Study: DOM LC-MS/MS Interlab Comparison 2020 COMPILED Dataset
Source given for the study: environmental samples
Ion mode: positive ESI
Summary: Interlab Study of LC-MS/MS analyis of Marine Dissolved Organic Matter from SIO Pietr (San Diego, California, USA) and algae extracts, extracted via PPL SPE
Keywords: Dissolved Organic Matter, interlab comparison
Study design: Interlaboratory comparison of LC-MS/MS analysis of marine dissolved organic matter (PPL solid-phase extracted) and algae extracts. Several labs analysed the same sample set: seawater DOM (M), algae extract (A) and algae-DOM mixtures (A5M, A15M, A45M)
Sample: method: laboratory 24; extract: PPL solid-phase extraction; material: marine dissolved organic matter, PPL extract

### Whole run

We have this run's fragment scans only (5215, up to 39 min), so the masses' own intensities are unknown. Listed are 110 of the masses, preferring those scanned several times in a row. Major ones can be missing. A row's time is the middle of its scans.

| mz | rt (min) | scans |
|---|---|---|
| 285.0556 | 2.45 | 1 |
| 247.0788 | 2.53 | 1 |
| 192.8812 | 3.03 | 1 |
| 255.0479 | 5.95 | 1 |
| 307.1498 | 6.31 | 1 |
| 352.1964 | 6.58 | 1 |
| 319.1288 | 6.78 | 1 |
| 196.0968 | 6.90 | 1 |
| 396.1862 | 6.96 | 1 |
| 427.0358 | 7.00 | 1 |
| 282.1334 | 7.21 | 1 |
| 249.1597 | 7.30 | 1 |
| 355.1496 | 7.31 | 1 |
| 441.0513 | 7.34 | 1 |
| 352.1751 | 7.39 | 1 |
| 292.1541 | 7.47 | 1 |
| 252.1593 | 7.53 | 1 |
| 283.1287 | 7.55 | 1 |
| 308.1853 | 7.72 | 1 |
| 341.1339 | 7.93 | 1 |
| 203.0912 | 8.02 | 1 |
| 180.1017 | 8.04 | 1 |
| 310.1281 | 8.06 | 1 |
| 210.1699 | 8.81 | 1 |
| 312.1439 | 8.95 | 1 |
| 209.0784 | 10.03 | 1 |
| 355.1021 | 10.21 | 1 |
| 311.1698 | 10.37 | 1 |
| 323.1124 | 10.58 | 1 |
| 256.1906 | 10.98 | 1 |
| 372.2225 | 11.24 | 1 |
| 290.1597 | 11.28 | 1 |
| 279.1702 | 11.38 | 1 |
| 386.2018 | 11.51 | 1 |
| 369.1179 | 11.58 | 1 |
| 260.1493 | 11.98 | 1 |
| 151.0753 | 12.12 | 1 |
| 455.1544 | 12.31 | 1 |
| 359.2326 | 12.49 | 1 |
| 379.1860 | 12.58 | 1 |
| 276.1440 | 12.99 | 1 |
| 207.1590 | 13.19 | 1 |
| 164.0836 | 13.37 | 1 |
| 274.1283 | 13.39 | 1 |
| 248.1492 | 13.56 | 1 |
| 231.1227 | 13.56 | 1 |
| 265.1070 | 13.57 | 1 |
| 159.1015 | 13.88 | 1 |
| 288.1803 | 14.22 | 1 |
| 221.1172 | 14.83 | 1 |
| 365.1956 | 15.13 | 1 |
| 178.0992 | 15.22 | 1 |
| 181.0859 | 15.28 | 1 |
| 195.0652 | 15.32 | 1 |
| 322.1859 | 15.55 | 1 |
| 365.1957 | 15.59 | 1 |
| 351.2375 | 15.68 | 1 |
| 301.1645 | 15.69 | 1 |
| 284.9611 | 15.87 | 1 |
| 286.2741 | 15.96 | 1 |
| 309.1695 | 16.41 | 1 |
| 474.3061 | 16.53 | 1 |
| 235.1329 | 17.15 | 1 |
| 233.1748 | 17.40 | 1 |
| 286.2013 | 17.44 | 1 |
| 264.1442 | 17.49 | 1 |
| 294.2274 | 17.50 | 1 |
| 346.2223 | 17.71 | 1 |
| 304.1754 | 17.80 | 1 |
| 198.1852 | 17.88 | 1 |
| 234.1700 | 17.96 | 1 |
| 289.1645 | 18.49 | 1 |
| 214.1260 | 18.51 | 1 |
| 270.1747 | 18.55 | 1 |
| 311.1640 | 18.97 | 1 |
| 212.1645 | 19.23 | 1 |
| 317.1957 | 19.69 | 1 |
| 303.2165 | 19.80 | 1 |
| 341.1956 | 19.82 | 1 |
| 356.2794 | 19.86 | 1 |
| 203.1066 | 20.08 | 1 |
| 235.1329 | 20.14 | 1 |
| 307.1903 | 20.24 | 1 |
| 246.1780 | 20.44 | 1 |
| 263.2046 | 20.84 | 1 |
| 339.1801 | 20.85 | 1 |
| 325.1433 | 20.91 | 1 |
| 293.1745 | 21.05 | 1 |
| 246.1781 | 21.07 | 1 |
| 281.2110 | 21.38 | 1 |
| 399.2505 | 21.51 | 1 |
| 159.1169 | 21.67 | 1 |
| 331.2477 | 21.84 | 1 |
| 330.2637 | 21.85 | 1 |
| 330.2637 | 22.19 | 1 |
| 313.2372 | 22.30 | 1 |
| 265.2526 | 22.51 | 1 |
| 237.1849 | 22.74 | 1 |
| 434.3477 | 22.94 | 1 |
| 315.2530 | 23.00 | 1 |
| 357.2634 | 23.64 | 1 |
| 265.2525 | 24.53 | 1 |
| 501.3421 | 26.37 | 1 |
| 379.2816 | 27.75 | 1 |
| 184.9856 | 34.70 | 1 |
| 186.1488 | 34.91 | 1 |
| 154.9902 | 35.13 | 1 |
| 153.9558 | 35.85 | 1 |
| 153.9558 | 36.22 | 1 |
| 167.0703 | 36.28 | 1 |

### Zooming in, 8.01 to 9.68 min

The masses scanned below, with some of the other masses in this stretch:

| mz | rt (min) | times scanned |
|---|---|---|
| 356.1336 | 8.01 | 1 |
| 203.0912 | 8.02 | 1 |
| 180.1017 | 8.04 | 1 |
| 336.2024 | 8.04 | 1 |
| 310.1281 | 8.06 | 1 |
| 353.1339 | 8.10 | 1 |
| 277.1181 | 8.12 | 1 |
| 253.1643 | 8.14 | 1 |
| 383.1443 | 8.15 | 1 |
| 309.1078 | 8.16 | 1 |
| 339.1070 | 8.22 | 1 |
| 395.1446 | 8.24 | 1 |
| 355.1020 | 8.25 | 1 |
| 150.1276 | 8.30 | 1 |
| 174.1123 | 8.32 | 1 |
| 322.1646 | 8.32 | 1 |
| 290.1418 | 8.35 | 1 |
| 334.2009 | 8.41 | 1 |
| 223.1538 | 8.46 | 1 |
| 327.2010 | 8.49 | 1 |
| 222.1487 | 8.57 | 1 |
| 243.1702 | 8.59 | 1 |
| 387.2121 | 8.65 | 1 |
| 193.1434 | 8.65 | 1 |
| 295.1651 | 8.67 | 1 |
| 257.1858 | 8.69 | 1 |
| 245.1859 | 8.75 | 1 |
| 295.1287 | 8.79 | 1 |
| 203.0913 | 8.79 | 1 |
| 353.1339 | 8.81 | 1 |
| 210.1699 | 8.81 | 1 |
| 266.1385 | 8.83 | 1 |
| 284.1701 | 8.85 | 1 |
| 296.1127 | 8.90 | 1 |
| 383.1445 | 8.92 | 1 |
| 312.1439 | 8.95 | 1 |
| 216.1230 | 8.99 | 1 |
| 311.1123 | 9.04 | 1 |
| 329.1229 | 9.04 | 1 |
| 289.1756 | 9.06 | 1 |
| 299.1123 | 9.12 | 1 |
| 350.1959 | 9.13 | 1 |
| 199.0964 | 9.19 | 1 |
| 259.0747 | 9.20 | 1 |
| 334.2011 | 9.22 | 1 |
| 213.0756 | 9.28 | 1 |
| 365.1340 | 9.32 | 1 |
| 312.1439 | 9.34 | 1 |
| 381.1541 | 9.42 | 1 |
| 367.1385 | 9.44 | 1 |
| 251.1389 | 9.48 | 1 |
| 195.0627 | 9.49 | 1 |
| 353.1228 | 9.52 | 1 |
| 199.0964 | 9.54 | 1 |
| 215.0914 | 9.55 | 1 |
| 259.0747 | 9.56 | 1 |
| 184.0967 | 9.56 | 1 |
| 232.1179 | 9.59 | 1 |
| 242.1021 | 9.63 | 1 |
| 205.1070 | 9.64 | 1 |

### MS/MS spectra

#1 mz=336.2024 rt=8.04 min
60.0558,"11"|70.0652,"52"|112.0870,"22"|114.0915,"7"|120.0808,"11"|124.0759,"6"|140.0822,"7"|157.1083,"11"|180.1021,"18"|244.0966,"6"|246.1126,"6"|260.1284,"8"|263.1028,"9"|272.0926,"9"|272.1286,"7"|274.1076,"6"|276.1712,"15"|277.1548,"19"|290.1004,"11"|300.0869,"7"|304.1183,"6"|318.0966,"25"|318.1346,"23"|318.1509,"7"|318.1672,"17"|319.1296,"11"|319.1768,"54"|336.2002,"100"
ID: C16H26N5O3+; most likely C16H25N5O3 as [M+H]+. No structure assigned. (p = 0.96) Likely class: Carboxylic acids and derivatives.

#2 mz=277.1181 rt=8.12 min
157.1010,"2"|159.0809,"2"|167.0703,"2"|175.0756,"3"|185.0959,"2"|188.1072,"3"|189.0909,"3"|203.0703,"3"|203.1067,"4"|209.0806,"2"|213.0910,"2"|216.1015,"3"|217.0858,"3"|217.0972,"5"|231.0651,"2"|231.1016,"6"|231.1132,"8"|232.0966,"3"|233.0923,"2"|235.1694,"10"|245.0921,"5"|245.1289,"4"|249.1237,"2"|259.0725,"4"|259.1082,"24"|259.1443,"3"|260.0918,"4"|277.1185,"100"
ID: Assigned product ions: 259.1082 C14H15N2O3+, 245.0921 C13H13N2O3+, 231.1132 C13H15N2O2+, 217.0972 C12H13N2O2+. Ion formula probably C14H17N2O4+. (p = 0.90)

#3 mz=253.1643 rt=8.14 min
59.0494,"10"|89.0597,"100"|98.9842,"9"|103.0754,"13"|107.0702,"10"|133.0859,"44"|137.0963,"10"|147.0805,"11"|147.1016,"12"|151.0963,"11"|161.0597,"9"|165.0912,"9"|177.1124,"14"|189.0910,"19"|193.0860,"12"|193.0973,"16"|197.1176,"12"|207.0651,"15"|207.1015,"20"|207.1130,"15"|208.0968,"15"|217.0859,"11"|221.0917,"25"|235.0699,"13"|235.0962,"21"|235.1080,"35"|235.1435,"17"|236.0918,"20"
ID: Fragment formulas: 177.1124 C8H17O4+, 133.0859 C6H13O3+, 103.0754 C5H11O2+, 89.0597 C4H9O2+. C11H25O6+; most likely C11H24O6 as [M+H]+. No structure assigned.

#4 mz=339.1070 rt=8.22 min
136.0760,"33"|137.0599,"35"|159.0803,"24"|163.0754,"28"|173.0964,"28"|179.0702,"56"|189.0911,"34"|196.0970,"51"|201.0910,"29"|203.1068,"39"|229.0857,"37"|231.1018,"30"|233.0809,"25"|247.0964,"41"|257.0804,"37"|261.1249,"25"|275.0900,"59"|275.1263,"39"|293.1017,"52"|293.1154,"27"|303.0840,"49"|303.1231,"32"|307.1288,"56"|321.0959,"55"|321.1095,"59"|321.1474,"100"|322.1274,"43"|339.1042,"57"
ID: Assigned product ions: 293.1017 C15H17O6+, 247.0964 C14H15O4+, 179.0702 C10H11O3+. Ion formula probably C16H19O8+.

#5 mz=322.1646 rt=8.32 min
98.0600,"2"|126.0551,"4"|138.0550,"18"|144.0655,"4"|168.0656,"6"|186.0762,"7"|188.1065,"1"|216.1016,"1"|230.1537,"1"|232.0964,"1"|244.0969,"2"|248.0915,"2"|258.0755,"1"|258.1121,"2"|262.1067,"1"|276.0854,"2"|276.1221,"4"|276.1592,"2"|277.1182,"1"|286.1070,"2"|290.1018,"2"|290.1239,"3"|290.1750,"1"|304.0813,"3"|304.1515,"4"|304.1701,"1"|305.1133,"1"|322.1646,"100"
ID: Fragment formulas: 186.0762 C8H12NO4+, 138.0550 C7H8NO2+. The ion is C17H24NO5+. (p = 0.98)

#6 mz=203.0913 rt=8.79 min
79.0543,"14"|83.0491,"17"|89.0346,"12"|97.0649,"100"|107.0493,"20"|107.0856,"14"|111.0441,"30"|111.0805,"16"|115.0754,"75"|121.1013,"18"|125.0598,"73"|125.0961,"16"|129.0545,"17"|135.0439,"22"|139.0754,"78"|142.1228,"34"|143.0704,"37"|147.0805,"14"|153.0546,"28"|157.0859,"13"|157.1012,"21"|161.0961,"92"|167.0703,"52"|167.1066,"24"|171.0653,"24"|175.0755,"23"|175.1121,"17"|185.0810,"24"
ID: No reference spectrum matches. Formula: undetermined. Mass differences fit H2O to 185.0810, 2 H2O to 167.0703, C2H4O2 to 143.0704, CH2O2 + H2O to 139.0754. Fragments with one fitting formula: 143.0704 C7H11O3+, 139.0754 C8H11O2+, 125.0598 C7H9O2+, 115.0754 C6H11O2+, 97.0649 C6H9O+.

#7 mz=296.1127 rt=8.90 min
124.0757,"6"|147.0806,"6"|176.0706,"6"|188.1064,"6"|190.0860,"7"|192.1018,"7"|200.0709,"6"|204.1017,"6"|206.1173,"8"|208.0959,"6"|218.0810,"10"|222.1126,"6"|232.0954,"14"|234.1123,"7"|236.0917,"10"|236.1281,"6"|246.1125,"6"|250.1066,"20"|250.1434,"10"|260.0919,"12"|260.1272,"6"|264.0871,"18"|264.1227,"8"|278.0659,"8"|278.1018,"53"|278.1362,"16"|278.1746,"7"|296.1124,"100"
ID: Assigned ions: 278.1018 C14H16NO5+, 264.0871 C13H14NO5+, 250.1066 C13H16NO4+. The ion is C14H18NO6+. (p = 1.00)

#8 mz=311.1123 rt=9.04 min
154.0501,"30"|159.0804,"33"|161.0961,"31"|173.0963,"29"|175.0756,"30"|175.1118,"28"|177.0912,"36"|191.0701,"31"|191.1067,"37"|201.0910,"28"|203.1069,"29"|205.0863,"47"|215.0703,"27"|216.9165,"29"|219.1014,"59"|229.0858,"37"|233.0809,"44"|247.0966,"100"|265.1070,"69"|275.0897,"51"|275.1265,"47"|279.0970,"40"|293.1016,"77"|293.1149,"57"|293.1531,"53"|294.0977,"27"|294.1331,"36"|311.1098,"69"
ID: Assigned product ions: 293.1016 C15H17O6+, 265.1070 C14H17O5+, 247.0966 C14H15O4+, 233.0809 C13H13O4+, 219.1014 C13H15O3+, 205.0863 C12H13O3+. C15H19O7+; most likely C15H18O7 as [M+H]+. No structure assigned. (p = 0.76)

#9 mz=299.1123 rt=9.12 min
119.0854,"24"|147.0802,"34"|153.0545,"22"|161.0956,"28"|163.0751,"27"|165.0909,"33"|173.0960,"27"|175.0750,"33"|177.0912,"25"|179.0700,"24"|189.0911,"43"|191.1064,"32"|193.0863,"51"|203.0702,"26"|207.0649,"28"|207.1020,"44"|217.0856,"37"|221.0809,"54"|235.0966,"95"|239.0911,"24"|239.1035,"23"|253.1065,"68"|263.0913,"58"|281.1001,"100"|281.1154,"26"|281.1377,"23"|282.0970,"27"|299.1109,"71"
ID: Peaks explained: 253.1065 C13H17O5+, 235.0966 C13H15O4+. C14H19O7+; most likely C14H18O7 as [M+H]+. No structure assigned. (p = 0.93)

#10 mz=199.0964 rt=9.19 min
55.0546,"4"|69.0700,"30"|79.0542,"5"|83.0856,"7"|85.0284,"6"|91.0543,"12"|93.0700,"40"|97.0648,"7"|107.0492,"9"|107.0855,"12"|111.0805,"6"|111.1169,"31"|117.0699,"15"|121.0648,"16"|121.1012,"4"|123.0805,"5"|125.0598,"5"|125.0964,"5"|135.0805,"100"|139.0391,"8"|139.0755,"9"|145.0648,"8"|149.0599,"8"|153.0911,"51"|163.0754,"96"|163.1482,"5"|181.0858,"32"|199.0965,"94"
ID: Fragments: 163.0754 C10H11O2+, 153.0911 C9H13O2+, 135.0805 C9H11O+. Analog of Hydroxyphenyllactic acid (O=C(O)C(O)Cc1ccc(O)cc1); mass difference +16.0313, +CH4. 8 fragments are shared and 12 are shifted. Formula C10H14O4, [M+H]+. Treat the relationship as a lead only.

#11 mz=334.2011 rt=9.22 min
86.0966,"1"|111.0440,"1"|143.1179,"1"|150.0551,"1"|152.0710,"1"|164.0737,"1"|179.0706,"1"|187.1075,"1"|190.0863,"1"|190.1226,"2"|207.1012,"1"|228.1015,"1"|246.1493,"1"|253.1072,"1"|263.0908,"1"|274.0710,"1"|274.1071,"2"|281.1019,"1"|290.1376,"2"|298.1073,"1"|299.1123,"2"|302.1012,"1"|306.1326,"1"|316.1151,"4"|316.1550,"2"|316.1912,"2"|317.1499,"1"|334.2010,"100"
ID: Assigned ions: 316.1912 C19H26NO3+, 190.1226 C12H16NO+, 150.0551 C8H8NO2+. Ion formula probably C19H28NO4+.

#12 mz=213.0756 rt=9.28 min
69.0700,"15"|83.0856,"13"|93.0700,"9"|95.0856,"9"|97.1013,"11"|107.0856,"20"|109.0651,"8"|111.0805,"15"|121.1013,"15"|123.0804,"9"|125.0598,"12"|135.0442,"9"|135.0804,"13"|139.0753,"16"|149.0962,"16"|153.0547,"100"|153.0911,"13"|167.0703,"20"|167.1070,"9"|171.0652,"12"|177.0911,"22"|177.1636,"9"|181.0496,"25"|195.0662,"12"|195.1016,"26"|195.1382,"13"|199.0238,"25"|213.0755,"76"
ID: Assigned ions: 181.0496 C9H9O4+, 153.0547 C8H9O3+. The ion is C10H13O5+. (p = 1.00)

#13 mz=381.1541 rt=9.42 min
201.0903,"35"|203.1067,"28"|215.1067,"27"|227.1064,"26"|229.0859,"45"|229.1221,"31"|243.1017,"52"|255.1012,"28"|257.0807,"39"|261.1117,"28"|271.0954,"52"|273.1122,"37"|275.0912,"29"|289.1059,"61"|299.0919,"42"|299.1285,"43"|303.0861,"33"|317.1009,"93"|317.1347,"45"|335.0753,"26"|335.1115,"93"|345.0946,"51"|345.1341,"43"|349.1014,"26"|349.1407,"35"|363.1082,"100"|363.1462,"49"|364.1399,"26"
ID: Assigned product ions: 345.1341 C19H21O6+, 299.1285 C18H19O4+, 243.1017 C15H15O3+, 229.0859 C14H13O3+. C19H25O8+; most likely C19H24O8 as [M+H]+. No structure assigned. (p = 0.95)

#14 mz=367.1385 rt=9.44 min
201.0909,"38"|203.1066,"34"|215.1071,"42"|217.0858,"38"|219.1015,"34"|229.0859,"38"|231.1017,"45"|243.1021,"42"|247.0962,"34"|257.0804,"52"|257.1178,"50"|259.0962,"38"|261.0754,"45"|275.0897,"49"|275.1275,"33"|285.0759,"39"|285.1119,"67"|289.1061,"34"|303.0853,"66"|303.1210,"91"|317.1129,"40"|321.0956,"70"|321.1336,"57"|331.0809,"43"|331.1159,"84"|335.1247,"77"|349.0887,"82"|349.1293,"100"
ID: Peaks explained: 349.1293 C18H21O7+, 285.1119 C17H17O4+. C18H23O8+; most likely C18H22O8 as [M+H]+. No structure assigned. (p = 0.92).
Possible structures for C18H22O8 [M+H]+ (probability):
- CC(O)C1OC(=O)CC2=C1C(O)C1OC(=O)C3(C)C(O)C4OC4C2(C)C13, p=6%
- CC(O)c1oc(=O)cc2c1CC1OC(=O)C3(C)C(O)C(O)C(O)C2(C)C13 (in silico), p=5%
- other, p=89%

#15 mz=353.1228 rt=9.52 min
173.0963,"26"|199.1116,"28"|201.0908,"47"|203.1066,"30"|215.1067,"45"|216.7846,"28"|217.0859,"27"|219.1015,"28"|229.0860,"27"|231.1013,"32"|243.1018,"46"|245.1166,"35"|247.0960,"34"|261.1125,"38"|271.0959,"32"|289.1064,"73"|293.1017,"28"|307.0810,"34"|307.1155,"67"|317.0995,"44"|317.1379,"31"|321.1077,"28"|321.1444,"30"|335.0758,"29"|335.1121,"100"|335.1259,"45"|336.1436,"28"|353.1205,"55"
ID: Assigned product ions: 335.1121 C17H19O7+, 289.1064 C16H17O5+, 261.1125 C15H17O4+, 243.1018 C15H15O3+, 215.1067 C14H15O2+, 201.0908 C13H13O2+. The ion is C17H21O8+. (p = 0.99)

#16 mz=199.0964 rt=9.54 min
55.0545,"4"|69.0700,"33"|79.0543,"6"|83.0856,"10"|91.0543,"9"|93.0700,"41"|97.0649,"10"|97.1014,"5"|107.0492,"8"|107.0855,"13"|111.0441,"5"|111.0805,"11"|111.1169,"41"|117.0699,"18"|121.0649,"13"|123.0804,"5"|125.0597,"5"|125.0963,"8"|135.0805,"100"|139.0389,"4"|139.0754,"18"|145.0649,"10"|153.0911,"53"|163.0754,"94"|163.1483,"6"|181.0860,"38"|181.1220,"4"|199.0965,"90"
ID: Peaks explained: 181.0860 C10H13O3+, 163.0754 C10H11O2+, 153.0911 C9H13O2+, 135.0805 C9H11O+, 111.1169 C8H15+, 93.0700 C7H9+. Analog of Hydroxyphenyllactic acid (O=C(O)C(O)Cc1ccc(O)cc1); mass difference +16.0313, +CH4. (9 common, 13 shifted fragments) Likely C10H14O4, observed as [M+H]+. The formula is firmer than the structure.

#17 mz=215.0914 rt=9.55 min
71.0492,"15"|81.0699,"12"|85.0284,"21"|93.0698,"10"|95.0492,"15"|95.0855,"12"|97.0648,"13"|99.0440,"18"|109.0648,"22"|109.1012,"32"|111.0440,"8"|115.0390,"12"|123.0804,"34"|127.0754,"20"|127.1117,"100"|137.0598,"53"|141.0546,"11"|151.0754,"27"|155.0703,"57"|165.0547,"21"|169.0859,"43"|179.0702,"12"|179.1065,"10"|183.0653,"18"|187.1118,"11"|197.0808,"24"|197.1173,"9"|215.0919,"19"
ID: Peaks explained: 169.0859 C9H13O3+, 155.0703 C8H11O3+, 137.0598 C8H9O2+, 127.1117 C8H15O+. The ion is C10H15O5+. (p = 1.00)

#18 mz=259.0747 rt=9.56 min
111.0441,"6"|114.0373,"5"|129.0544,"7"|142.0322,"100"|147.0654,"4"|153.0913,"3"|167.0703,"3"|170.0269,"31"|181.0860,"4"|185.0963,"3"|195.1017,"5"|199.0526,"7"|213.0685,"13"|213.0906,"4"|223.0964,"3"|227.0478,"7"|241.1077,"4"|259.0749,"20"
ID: Assigned ions: 170.0269 C7H8NO2S+, 142.0322 C6H8NOS+. C10H15N2O4S+; most likely C10H14N2O4S as [M+H]+. No structure assigned. (p = 0.91)

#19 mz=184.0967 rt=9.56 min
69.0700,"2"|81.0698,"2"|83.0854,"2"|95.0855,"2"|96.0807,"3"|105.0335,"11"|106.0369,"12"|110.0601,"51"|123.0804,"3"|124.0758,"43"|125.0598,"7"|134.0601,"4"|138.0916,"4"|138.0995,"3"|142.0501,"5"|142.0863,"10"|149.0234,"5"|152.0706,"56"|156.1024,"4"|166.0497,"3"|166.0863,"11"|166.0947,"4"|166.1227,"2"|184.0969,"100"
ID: Assigned ions: 152.0706 C8H10NO2+, 124.0758 C7H10NO+, 110.0601 C6H8NO+. C9H14NO3+; most likely C9H13NO3 as [M+H]+. No structure assigned. (p = 0.79)

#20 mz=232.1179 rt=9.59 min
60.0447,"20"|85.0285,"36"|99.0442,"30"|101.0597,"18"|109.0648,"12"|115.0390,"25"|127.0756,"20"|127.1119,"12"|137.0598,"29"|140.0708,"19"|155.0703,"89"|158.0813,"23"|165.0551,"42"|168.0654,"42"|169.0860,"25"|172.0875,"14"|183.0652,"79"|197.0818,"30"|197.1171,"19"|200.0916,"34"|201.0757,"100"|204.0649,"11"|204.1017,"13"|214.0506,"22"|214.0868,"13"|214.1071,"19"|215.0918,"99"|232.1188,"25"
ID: Fragments: 215.0918 C10H15O5+, 201.0757 C9H13O5+, 183.0652 C9H11O4+, 155.0703 C8H11O3+. The ion is C10H18NO5+. (p = 1.00)

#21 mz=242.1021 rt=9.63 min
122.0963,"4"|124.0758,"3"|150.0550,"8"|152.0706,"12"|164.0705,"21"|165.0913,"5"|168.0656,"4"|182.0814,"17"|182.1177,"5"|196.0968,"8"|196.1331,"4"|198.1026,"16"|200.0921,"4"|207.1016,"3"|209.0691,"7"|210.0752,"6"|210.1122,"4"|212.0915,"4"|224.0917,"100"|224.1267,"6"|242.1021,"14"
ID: Peaks explained: 224.0917 C11H14NO4+, 164.0705 C9H10NO2+. C11H16NO5+; most likely C11H15NO5 as [M+H]+. No structure assigned. (p = 0.98)

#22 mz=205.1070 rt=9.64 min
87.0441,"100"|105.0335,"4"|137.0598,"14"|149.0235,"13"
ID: Peaks explained: 137.0598 C8H9O2+, 87.0441 C4H7O2+. C9H17O5+; most likely C9H16O5 as [M+H]+. No structure assigned. (p = 0.85)

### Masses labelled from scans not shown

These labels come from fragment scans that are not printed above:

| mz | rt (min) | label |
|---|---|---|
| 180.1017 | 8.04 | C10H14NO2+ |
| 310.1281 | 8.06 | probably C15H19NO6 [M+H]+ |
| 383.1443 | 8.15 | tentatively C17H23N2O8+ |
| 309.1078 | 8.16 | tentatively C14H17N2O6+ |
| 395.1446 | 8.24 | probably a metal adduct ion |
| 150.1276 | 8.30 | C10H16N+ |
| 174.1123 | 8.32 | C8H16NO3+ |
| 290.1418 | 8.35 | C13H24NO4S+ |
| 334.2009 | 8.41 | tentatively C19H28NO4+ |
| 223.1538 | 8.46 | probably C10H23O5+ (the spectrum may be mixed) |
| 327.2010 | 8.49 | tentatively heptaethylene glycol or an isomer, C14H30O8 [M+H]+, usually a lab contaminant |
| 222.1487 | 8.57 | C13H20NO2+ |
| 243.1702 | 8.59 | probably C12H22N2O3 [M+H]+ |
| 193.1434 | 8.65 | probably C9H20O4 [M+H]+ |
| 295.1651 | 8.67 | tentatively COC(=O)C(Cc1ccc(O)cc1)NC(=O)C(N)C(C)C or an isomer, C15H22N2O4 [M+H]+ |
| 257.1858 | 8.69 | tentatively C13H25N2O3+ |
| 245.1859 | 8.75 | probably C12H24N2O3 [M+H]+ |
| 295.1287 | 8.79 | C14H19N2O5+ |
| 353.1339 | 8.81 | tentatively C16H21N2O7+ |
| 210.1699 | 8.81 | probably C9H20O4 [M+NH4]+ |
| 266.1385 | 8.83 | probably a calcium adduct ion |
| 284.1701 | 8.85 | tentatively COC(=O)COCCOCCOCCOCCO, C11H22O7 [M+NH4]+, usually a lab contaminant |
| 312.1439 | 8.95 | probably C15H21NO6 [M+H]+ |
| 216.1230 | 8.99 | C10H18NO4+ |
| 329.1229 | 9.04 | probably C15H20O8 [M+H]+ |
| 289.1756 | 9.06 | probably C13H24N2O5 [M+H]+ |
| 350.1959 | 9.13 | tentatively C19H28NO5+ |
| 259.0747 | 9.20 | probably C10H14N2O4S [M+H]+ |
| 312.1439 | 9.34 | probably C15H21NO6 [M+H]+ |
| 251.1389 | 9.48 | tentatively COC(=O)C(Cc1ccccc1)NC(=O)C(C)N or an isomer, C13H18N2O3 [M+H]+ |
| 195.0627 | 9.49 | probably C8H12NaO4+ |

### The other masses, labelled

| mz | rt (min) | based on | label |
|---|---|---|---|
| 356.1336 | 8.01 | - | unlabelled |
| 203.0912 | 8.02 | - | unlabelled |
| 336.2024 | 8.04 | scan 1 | probably C16H25N5O3 [M+H]+ |
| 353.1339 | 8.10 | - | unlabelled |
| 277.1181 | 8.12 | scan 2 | tentatively C14H17N2O4+ |
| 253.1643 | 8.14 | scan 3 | probably C11H24O6 [M+H]+ |
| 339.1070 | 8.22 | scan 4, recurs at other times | tentatively C16H19O8+ (perhaps background, or a peak's tail) |
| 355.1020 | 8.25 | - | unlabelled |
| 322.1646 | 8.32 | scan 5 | C17H24NO5+ |
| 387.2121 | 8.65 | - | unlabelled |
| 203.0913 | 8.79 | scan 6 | unlabelled |
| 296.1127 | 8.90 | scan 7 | C14H18NO6+ |
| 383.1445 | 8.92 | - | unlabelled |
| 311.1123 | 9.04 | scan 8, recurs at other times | probably C15H18O7 [M+H]+ (perhaps background, or a peak's tail) |
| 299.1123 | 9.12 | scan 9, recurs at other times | probably C14H18O7 [M+H]+ (perhaps background, or a peak's tail) |
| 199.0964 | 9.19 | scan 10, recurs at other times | probably C10H14O4 [M+H]+ (perhaps background, or a peak's tail) |
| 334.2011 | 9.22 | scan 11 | tentatively C19H28NO4+ |
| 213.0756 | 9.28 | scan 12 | C10H13O5+ |
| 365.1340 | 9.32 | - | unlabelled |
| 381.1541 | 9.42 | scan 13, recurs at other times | probably C19H24O8 [M+H]+ (perhaps background, or a peak's tail) |
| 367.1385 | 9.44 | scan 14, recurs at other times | probably C18H22O8 [M+H]+ (perhaps background, or a peak's tail) |
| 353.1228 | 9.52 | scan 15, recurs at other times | C17H21O8+ (perhaps background, or a peak's tail) |
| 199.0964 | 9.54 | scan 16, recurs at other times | probably C10H14O4 [M+H]+ (perhaps background, or a peak's tail) |
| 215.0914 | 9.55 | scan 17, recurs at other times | C10H15O5+ (perhaps background, or a peak's tail) |
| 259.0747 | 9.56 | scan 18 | probably C10H14N2O4S [M+H]+ |
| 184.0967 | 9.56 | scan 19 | probably C9H13NO3 [M+H]+ |
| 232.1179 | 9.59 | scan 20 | C10H18NO5+ |
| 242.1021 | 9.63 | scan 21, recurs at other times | probably C11H15NO5 [M+H]+ (perhaps background, or a peak's tail) |
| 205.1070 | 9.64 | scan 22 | probably C9H16O5 [M+H]+ |